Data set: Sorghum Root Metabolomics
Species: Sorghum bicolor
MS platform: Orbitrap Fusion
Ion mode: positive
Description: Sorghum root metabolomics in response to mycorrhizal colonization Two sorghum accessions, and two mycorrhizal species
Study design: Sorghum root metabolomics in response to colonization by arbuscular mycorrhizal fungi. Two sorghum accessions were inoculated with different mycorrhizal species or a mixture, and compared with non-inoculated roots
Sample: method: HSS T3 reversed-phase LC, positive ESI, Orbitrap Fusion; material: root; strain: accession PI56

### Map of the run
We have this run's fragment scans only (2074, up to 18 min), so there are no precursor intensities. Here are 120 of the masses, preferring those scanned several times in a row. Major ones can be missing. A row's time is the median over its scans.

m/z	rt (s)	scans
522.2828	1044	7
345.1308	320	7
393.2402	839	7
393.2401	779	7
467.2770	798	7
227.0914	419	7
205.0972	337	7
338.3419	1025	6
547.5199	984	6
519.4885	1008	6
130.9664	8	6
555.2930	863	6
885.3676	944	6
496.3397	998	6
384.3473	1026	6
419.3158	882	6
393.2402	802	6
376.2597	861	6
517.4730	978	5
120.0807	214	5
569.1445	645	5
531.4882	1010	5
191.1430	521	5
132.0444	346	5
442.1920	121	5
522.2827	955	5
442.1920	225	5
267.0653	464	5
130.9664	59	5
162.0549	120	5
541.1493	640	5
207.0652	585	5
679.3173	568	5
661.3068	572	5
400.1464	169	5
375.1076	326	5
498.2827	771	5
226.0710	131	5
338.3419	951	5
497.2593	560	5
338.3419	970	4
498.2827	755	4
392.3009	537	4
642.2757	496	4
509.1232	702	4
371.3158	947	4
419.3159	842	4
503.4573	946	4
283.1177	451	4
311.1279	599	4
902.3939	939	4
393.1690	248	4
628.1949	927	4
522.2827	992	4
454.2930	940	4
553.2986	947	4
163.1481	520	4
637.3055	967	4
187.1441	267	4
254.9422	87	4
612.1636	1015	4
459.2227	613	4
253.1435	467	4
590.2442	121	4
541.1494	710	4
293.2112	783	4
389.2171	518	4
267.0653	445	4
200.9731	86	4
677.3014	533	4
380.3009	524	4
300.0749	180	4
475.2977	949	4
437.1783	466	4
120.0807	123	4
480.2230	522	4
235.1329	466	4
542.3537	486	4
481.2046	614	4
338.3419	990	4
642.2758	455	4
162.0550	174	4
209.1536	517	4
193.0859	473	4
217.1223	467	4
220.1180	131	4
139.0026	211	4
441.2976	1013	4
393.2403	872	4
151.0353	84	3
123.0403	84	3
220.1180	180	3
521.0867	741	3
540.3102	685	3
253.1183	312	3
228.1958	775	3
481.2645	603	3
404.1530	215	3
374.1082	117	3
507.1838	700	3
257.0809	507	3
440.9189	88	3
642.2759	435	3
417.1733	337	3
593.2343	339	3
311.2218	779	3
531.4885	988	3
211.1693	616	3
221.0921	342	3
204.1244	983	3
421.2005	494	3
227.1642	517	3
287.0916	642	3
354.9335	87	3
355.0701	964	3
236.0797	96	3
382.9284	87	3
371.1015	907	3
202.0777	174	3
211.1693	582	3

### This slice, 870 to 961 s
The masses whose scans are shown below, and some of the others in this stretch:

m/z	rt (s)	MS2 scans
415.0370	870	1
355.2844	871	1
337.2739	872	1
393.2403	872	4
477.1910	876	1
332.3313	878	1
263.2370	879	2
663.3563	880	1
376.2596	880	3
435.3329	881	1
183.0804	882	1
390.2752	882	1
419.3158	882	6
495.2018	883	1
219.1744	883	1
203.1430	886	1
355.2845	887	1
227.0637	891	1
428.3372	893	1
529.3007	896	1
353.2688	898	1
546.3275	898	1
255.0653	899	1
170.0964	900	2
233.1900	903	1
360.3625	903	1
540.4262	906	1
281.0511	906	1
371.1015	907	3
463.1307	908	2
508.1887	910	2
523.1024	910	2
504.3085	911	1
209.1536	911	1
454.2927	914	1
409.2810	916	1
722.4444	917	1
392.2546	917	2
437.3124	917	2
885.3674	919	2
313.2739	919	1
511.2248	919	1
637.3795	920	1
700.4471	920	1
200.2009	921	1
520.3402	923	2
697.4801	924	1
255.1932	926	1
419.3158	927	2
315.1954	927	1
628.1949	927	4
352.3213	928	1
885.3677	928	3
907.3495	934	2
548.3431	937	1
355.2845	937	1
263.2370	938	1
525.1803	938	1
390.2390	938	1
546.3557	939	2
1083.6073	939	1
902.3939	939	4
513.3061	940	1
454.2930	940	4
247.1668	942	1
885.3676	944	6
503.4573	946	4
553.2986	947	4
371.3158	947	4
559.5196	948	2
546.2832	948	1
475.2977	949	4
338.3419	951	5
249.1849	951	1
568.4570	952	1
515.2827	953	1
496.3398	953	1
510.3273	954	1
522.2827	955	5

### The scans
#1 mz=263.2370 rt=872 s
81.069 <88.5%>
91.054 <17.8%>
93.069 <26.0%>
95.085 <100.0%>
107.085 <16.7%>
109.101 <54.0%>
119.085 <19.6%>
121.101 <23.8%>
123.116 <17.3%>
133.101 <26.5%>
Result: Composition C18H31O+; not identified further. (p = 1.00).
Fragment ions: 133.101 = C10H13+ | 123.116 = C9H15+ | 121.101 = C9H13+ | 119.085 = C9H11+ | 109.101 = C8H13+ | 107.085 = C8H11+ | 95.085 = C7H11+ | 93.069 = C7H9+ | 91.054 = C7H7+ | 81.069 = C6H9+

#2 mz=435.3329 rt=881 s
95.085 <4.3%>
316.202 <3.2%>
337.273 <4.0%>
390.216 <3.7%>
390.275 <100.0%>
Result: Ranked ion formulas (unconfirmed): C24H43N4O3+, score 0.71. The first would be C24H42N4O3 as [M+H]+. Assuming C24H43N4O3+: peaks explained: 390.275 C22H36N3O3+, 95.085 C7H11+. Neutral losses: C2H7N to 390.275.

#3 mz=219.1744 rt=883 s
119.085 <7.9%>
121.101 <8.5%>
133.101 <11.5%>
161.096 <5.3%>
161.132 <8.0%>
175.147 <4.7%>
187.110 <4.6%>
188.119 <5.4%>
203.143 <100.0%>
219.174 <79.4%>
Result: Composition C15H23O+; not identified further. (p = 1.00). Likely class: Benzene and substituted derivatives.
Fragment ions: 219.174 = C15H23O+ precursor | 203.143 = C14H19O+ loss of CH4 | 175.147 = C13H19+ loss of C2H4O | 161.132 = C12H17+ loss of C3H6O | 161.096 = C11H13O+ loss of C4H10 | 133.101 = C10H13+ loss of C5H10O | 121.101 = C9H13+ loss of C6H10O | 119.085 = C9H11+

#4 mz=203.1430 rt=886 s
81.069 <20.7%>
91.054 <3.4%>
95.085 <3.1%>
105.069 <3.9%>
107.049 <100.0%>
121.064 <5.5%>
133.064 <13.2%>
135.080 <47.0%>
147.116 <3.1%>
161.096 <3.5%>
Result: Composition C14H19O+; not identified further. Possibly formed in the source. (p = 1.00).
Fragment ions: 135.080 = C9H11O+ loss of C5H8 | 133.064 = C9H9O+ loss of C5H10 | 121.064 = C8H9O+ loss of C6H10 | 107.049 = C7H7O+ loss of C7H12 | 81.069 = C6H9+

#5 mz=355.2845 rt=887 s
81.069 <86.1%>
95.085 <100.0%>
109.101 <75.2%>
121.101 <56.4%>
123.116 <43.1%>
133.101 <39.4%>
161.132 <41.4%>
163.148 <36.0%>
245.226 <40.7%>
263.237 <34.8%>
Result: Composition C21H39O4+; not identified further. (p = 1.00).
Fragment ions: 263.237 = C18H31O+ loss of C3H8O3 | 245.226 = C18H29+ | 163.148 = C12H19+ | 161.132 = C12H17+ | 133.101 = C10H13+ | 123.116 = C9H15+ | 121.101 = C9H13+ | 109.101 = C8H13+ | 95.085 = C7H11+ | 81.069 = C6H9+

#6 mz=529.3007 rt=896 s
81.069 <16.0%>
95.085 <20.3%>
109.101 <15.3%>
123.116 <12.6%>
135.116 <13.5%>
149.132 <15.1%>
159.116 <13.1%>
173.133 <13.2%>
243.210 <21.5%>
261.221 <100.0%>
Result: Likely formula C27H44O10 ([M+H]+, ion C27H45O10+). (p = 0.90). Likely class: Fatty Acyls.
Fragment ions: 261.221 = C18H29O+ | 243.210 = C18H27+ | 173.133 = C13H17+ | 159.116 = C12H15+ | 149.132 = C11H17+ | 135.116 = C10H15+ | 123.116 = C9H15+ | 109.101 = C8H13+ | 95.085 = C7H11+ | 81.069 = C6H9+

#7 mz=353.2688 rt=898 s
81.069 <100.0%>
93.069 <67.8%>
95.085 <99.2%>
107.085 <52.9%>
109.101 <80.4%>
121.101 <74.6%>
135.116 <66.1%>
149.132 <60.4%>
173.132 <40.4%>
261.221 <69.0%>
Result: Composition C21H37O4+; not identified further. (p = 1.00). Likely class: Fatty Acyls. Possibly formed in the source.
Fragment ions: 261.221 = C18H29O+ loss of C3H8O3 | 173.132 = C13H17+ | 149.132 = C11H17+ | 135.116 = C10H15+ | 121.101 = C9H13+ | 109.101 = C8H13+ | 107.085 = C8H11+ | 95.085 = C7H11+ | 93.069 = C7H9+ | 81.069 = C6H9+

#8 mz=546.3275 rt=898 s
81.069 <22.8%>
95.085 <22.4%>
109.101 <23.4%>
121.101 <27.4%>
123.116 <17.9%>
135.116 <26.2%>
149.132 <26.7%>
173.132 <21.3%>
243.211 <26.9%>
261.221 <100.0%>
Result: Comes out with scan 6, and the two masses fit one molecule, C27H44O10, as [M+H]+ there and [M+NH4]+ here. So this ion is probably C27H48NO10+.
Fragment ions: 261.221 = C18H29O+ | 243.211 = C18H27+ | 173.132 = C13H17+ | 149.132 = C11H17+ | 135.116 = C10H15+ | 123.116 = C9H15+ | 121.101 = C9H13+ | 109.101 = C8H13+ | 95.085 = C7H11+ | 81.069 = C6H9+

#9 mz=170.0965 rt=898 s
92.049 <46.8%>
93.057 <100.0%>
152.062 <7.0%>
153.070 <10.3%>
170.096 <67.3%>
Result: Composition C12H12N+; not identified further. (p = 1.00). Likely class: Benzene and substituted derivatives.
Fragment ions: 170.096 = C12H12N+ precursor | 153.070 = C12H9+ loss of NH3 | 93.057 = C6H7N+• | 92.049 = C6H6N+ loss of C6H6

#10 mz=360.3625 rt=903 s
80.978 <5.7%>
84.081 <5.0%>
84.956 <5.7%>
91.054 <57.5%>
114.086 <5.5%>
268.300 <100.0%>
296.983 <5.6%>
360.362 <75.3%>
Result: Composition C25H46N+; not identified further. (p = 1.00).
Fragment ions: 360.362 = C25H46N+ precursor | 268.300 = C18H38N+ loss of C7H8 | 91.054 = C7H7+ | 84.081 = C5H10N+

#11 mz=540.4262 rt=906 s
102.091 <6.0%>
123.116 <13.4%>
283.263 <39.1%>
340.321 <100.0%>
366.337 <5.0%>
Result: Composition C31H58NO6+; not identified further. (p = 0.99). Likely class: Fatty Acyls.
Fragment ions: 340.321 = C21H42NO2+ | 283.263 = C18H35O2+ | 123.116 = C9H15+ | 102.091 = C5H12NO+

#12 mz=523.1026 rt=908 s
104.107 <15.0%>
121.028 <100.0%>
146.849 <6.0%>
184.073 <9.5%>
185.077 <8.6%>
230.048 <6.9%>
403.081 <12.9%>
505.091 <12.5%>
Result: Likely formula C30H18O9 ([M+H]+, ion C30H19O9+). (p = 0.96).
Fragment ions: 505.091 = C30H17O8+ loss of H2O | 121.028 = C7H5O2+

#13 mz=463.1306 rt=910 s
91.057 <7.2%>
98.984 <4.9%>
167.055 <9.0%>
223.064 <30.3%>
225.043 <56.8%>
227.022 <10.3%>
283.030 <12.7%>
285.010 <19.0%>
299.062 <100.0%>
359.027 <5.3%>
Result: Likely siloxane background ion. (p = 0.92)

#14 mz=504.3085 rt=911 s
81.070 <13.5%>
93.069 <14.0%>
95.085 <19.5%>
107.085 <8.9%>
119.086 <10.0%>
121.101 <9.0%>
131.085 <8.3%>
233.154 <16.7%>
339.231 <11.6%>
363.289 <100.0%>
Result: Fragments are those of a lysophosphatidylethanolamine. Mass fits LPE 20:3, C25H46NO7P, as [M+H]+.
Fragment ions: 363.289 = C23H39O3+ | 339.231 = C23H31O2+ | 233.154 = C15H21O2+ | 131.085 = C10H11+ | 121.101 = C9H13+ | 119.086 = C9H11+ | 107.085 = C8H11+ | 95.085 = C7H11+ | 93.069 = C7H9+ | 81.070 = C6H9+

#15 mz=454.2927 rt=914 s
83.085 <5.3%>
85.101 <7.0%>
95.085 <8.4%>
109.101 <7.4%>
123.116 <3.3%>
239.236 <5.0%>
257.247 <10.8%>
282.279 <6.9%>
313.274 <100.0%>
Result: Lipid: LPE 16:0 (C21H44NO7P, [M+H]+).
Fragment ions: 313.274 = C19H37O3+ | 257.247 = C16H33O2+ | 239.236 = C16H31O+ | 109.101 = C8H13+ | 95.085 = C7H11+ | 85.101 = C6H13+ | 83.085 = C6H11+

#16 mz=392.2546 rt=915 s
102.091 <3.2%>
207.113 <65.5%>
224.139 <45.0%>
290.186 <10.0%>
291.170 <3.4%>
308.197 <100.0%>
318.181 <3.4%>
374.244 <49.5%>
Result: Likely formula C21H33N3O4 ([M+H]+, ion C21H34N3O4+). (p = 0.96). Likely class: Benzene and substituted derivatives.
Fragment ions: 308.197 = C18H28O4+• | 224.139 = C11H18N3O2+ | 207.113 = C11H15N2O2+
Candidates for C21H33N3O4 [M+H]+, with the chance of each: CC(C)(C)C(=O)Nc1cc(NC(=O)C(C)(C)C)c(O)c(NC(=O)C(C)(C)C)c1 (in silico) (4%) | CC(C)CC(=O)Nc1cc(NC(=O)CC(C)C)c(O)c(NC(=O)CC(C)C)c1 (in silico) (4%) | CCCCC(=O)Nc1cc(NC(=O)CCCC)c(O)c(NC(=O)CCCC)c1 (in silico) (3%) | not listed (89%)

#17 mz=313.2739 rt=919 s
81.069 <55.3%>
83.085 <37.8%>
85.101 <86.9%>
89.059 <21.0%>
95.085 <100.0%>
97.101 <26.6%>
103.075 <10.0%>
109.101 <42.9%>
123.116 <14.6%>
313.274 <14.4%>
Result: Composition C19H37O3+; not identified further. (p = 1.00). Likely class: Glycerolipids.
Fragment ions: 313.274 = C19H37O3+ precursor | 123.116 = C9H15+ | 109.101 = C8H13+ | 103.075 = C5H11O2+ | 97.101 = C7H13+ | 95.085 = C7H11+ | 85.101 = C6H13+ | 83.085 = C6H11+ | 81.069 = C6H9+

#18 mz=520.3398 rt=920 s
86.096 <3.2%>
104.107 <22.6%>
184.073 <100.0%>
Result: Level 3: LPC 18:2 | C26H50NO7P | [M+H]+.
Fragment ions: 184.073 = C5H15NO4P+ | 104.107 = C5H14NO+

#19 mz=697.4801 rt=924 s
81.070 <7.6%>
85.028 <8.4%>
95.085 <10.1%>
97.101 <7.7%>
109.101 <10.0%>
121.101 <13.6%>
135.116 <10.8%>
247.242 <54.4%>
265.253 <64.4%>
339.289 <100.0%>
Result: Small ions: 135.116 C10H15+, 121.101 C9H13+, 109.101 C8H13+, 97.101 C7H13+, 95.085 C7H11+, 85.028 C4H5O2+, 81.070 C6H9+.

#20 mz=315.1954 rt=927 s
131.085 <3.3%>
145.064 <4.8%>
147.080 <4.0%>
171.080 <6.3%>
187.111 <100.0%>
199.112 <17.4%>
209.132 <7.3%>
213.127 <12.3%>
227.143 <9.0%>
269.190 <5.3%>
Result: [M+H]+ of 1,4a-dimethyl-9-oxo-7-propan-2-yl-3,4,10,10a-tetrahydro-2H-phenanthrene-1-carboxylic acid (C20H26O3); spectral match. CC(C)c1ccc2c(c1)C(=O)CC1C(C)(C(=O)O)CCCC21C. (Prenol lipids).
Fragment ions: 269.190 = C19H25O+ loss of CH2O2 | 227.143 = C16H19O+ loss of C4H8O2 | 213.127 = C15H17O+ | 209.132 = C16H17+ | 199.112 = C14H15O+ | 187.111 = C13H15O+ | 171.080 = C12H11O+ | 147.080 = C10H11O+ | 145.064 = C10H9O+ | 131.085 = C10H11+

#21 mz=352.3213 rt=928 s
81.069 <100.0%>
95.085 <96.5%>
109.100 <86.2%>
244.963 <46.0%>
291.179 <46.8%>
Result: Composition C22H42NO2+; not identified further. (p = 1.00).
Fragment ions: 109.100 = C8H13+ | 95.085 = C7H11+ | 81.069 = C6H9+

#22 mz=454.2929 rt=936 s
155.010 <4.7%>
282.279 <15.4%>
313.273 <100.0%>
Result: LPE 16:0, C21H44NO7P, [M+H]+; lysophosphatidylethanolamine by its class-specific fragments.
Fragment ions: 313.273 = C19H37O3+ | 282.279 = C18H36NO+ | 155.010 = C3H8O5P+

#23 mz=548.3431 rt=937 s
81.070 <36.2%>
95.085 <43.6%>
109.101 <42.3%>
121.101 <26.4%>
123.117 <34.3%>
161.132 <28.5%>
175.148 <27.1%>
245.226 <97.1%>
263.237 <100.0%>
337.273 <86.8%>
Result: Likely formula C27H46O10 ([M+NH4]+, ion C27H50NO10+). (p = 0.93).
Fragment ions: 337.273 = C21H37O3+ | 263.237 = C18H31O+ | 245.226 = C18H29+ | 175.148 = C13H19+ | 161.132 = C12H17+ | 123.117 = C9H15+ | 121.101 = C9H13+ | 109.101 = C8H13+ | 95.085 = C7H11+ | 81.070 = C6H9+

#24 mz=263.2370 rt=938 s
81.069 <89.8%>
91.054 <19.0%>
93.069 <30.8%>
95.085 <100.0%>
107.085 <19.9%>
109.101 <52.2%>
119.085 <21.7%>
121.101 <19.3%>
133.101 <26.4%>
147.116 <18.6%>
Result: Composition C18H31O+; not identified further. (p = 1.00). Likely class: Fatty Acyls.
Fragment ions: 147.116 = C11H15+ | 133.101 = C10H13+ | 121.101 = C9H13+ | 119.085 = C9H11+ | 109.101 = C8H13+ | 107.085 = C8H11+ | 95.085 = C7H11+ | 93.069 = C7H9+ | 91.054 = C7H7+ | 81.069 = C6H9+

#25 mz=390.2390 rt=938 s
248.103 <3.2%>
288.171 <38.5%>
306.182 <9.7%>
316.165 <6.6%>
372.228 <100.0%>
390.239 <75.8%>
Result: Likely formula C21H31N3O4 ([M+H]+, ion C21H32N3O4+).

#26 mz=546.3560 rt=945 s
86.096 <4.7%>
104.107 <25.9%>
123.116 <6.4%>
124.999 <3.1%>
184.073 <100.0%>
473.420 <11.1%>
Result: [M+H]+ of LPC 20:3, C28H52NO7P (rule-based lipid annotation). The chain is known only by its carbons and double bonds.
Fragment ions: 184.073 = C5H15NO4P+ | 123.116 = C9H15+ | 104.107 = C5H14NO+ | 86.096 = C5H12N+

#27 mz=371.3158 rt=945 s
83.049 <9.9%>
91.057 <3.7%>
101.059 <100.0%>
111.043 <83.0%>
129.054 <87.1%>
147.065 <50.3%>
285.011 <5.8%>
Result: [M+H]+, C22H42O4, CCCCC(CC)COC(=O)CCCCC(=O)OCC(CC)CCCC, Di(2-ethylhexyl) adipate [level 2].
Fragment ions: 147.065 = C6H11O4+ | 129.054 = C6H9O3+ | 111.043 = C6H7O2+ | 101.059 = C5H9O2+ | 83.049 = C5H7O+

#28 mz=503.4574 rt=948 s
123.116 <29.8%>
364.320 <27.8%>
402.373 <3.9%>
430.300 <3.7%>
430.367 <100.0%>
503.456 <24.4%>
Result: Formula only (level 4): C32H58N2O2, [M+H]+.
Fragment ions: 503.456 = C32H59N2O2+ precursor | 430.367 = C28H48NO2+ loss of C4H11N | 364.320 = C23H42NO2+ | 123.116 = C9H15+

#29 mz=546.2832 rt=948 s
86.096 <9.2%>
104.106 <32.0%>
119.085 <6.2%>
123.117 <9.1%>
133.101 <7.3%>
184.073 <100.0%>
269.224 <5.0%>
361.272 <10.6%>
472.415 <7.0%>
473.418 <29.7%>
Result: Probably LPS 20:4, C26H44NO9P, as [M+H]+. (p = 0.79).
Fragment ions: 361.272 = C23H37O3+ | 184.073 = C5H15NO4P+ | 133.101 = C10H13+ | 123.117 = C9H15+ | 119.085 = C9H11+ | 104.106 = C5H14NO+ | 86.096 = C5H12N+

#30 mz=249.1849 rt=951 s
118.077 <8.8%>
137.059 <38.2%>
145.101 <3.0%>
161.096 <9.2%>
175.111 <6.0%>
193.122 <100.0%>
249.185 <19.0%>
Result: Composition C16H25O2+; not identified further. (p = 1.00).
Fragment ions: 249.185 = C16H25O2+ precursor | 193.122 = C12H17O2+ loss of C4H8 | 175.111 = C12H15O+ loss of C4H10O | 161.096 = C11H13O+ loss of C5H12O | 137.059 = C8H9O2+

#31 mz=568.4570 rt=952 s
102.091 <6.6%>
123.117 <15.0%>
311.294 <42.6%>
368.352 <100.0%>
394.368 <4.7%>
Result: Likely formula C33H61NO6 ([M+H]+, ion C33H62NO6+). (p = 0.97). Likely class: Fatty Acyls.
Fragment ions: 368.352 = C23H46NO2+ | 311.294 = C20H39O2+ | 123.117 = C9H15+ | 102.091 = C5H12NO+
Candidates for C33H61NO6 [M+H]+, with the chance of each: CCCCCCCCCCCCCCCCCC(=O)OCCN1C(C)(C)CC(OC(=O)CCC(=O)O)CC1(C)C (in silico) (22%) | not listed (78%)

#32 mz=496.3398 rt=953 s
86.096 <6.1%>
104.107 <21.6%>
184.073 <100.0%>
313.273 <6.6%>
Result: Fragments are those of a lysophosphatidylcholine. Mass fits LPC 16:0, C24H50NO7P, as [M+H]+.
Fragment ions: 313.273 = C19H37O3+ | 184.073 = C5H15NO4P+ | 104.107 = C5H14NO+ | 86.096 = C5H12N+

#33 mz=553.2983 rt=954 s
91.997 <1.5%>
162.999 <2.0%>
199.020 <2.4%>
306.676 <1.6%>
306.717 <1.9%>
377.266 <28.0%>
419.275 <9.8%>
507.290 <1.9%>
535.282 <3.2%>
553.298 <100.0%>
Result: Likely formula C27H46O10 ([M+Na]+, ion C27H46NaO10+). (p = 0.97).
Fragment ions: 553.298 = C27H46NaO10+ precursor | 507.290 = C26H44NaO8+ loss of CH2O2 | 419.275 = C23H40NaO5+ | 377.266 = C21H38NaO4+ | 199.020 = C6H8NaO6+ | 162.999 = C6H4NaO4+
Candidates for C27H46O10 [M+Na]+, with the chance of each: CCCCCC=CCC=CCCCCCCCC(=O)OCC(O)COC1OC(C(=O)O)C(O)C(O)C1O (20%) | not listed (80%)

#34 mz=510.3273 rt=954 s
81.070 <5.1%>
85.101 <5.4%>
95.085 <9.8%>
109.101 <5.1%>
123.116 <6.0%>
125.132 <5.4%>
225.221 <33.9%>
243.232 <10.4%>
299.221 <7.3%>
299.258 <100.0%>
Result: Likely formula C24H44O10 ([M+NH4]+, ion C24H48NO10+). (p = 0.98). Likely class: Fatty Acyls.
Fragment ions: 299.258 = C18H35O3+ | 299.221 = C17H31O4+ | 243.232 = C15H31O2+ | 225.221 = C15H29O+ | 125.132 = C9H17+ | 123.116 = C9H15+ | 109.101 = C8H13+ | 95.085 = C7H11+ | 85.101 = C6H13+ | 81.070 = C6H9+
Candidates for C24H44O10 [M+NH4]+, with the chance of each: CCCCCCCCCCCCCCC(=O)OCC(O)COC1OC(C(=O)O)C(O)C(O)C1O (in silico) (13%) | CCCCCCCCCCCCCCC(=O)OCC(CO)OC1OC(C(=O)O)C(O)C(O)C1O (in silico) (4%) | not listed (83%)

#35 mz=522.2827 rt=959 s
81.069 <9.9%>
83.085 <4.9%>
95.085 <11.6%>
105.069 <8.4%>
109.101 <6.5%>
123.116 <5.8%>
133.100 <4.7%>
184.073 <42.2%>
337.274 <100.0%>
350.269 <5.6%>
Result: Likely formula C24H44NO9P ([M+H]+, ion C24H45NO9P+). (p = 0.92).
Fragment ions: 337.274 = C21H37O3+ | 184.073 = C5H15NO4P+ | 133.100 = C10H13+ | 123.116 = C9H15+ | 109.101 = C8H13+ | 105.069 = C8H9+ | 95.085 = C7H11+ | 83.085 = C6H11+ | 81.069 = C6H9+

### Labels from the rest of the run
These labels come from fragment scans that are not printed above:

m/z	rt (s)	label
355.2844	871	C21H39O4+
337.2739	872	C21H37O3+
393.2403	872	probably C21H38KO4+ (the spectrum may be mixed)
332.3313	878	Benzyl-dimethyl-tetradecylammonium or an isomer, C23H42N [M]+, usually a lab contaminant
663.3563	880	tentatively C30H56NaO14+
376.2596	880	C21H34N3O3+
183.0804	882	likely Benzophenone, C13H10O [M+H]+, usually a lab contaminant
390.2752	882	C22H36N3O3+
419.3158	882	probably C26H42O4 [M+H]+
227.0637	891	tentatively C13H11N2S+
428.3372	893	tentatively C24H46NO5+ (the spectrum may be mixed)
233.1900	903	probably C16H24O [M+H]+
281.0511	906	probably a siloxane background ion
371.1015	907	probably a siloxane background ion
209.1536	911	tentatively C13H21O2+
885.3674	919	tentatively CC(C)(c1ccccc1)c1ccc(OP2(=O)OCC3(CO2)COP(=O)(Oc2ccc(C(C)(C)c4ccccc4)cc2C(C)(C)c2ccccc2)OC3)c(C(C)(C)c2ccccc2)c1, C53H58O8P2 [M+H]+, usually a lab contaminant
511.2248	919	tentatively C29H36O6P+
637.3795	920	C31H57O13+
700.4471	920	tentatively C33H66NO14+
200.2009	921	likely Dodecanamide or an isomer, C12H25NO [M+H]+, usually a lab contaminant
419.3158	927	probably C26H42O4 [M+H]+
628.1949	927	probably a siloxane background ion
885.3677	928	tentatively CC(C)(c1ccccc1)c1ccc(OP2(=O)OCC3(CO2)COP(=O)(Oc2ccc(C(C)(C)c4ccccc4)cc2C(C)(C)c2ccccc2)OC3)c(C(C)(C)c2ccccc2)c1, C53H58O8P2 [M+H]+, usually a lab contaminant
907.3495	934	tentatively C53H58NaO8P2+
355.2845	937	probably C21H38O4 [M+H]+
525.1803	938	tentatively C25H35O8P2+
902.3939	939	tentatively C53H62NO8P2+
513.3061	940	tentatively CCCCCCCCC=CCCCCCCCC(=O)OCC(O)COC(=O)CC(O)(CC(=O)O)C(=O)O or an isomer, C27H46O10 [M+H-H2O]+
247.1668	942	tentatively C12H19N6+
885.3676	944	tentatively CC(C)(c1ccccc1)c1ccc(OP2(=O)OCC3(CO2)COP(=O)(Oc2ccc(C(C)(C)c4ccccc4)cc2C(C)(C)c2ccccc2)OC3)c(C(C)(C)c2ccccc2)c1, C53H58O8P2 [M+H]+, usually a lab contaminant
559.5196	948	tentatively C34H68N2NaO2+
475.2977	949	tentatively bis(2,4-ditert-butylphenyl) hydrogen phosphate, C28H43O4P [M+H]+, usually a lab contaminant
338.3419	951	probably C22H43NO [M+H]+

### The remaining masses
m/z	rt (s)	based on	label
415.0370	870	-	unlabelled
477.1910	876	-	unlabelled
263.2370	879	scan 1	C18H31O+
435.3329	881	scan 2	unlabelled
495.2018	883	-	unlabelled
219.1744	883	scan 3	C15H23O+
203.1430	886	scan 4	C14H19O+
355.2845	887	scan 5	C21H39O4+
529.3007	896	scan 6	probably C27H44O10 [M+H]+
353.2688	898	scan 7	C21H37O4+
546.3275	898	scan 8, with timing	probably [M+NH4]+ of the molecule that gives 529.3007 (C27H44O10)
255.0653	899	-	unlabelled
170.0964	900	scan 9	C12H12N+
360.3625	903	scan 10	C25H46N+
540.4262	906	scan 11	C31H58NO6+
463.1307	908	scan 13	probably a siloxane background ion
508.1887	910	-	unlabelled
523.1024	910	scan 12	probably C30H18O9 [M+H]+
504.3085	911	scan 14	LPE 20:3, C25H46NO7P [M+H]+
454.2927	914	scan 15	LPE 16:0, C21H44NO7P [M+H]+
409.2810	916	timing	probably [M+NH4]+ of the molecule that gives 392.2546 (C21H33N3O4)
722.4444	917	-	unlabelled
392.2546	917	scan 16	probably C21H33N3O4 [M+H]+
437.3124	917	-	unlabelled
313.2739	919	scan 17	C19H37O3+
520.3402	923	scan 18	LPC 18:2, C26H50NO7P [M+H]+
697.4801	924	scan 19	unlabelled
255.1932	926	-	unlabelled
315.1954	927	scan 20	putatively 1,4a-dimethyl-9-oxo-7-propan-2-yl-3,4,10,10a-tetrahydro-2H-phenanthrene-1-carboxylic acid, C20H26O3 [M+H]+
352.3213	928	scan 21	C22H42NO2+
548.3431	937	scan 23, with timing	probably [M+NH4]+ of the molecule that gives 513.3061 (C27H46O10)
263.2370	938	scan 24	C18H31O+
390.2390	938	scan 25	probably C21H31N3O4 [M+H]+
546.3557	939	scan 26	LPC 20:3, C28H52NO7P [M+H]+
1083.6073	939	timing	probably [2M+Na]+ of the molecule that gives 513.3061 (C27H46O10)
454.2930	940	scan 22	LPE 16:0, C21H44NO7P [M+H]+
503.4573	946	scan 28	probably C32H58N2O2 [M+H]+
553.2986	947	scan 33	probably C27H46O10 [M+Na]+
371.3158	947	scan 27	putatively Di(2-ethylhexyl) adipate, C22H42O4 [M+H]+, usually a lab contaminant
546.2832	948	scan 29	likely LPS 20:4, C26H44NO9P [M+H]+
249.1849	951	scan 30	C16H25O2+
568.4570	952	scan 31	probably C33H61NO6 [M+H]+
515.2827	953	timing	probably [M+Na]+ of the molecule that gives 510.3273 (C24H44O10)
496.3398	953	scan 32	LPC 16:0, C24H50NO7P [M+H]+
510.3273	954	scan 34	probably C24H44O10 [M+NH4]+
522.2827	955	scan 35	probably C24H44NO9P [M+H]+

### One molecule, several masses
- At 896 s, 2 masses probably come from one molecule, C27H44O10: 529.3007 [M+H]+ and 546.3275 [M+NH4]+.
- At 917 s, 2 masses probably come from one molecule, C21H33N3O4: 392.2546 [M+H]+ and 409.2810 [M+NH4]+.
- At 940 s, 3 masses probably come from one molecule, tentatively CCCCCCCCC=CCCCCCCCC(=O)OCC(O)COC(=O)CC(O)(CC(=O)O)C(=O)O or an isomer (C27H46O10): 513.3061 [M+H-H2O]+, 548.3431 [M+NH4]+ and 1083.6073 [2M+Na]+.
- At 954 s, 2 masses probably come from one molecule, C24H44O10: 510.3273 [M+NH4]+ and 515.2827 [M+Na]+.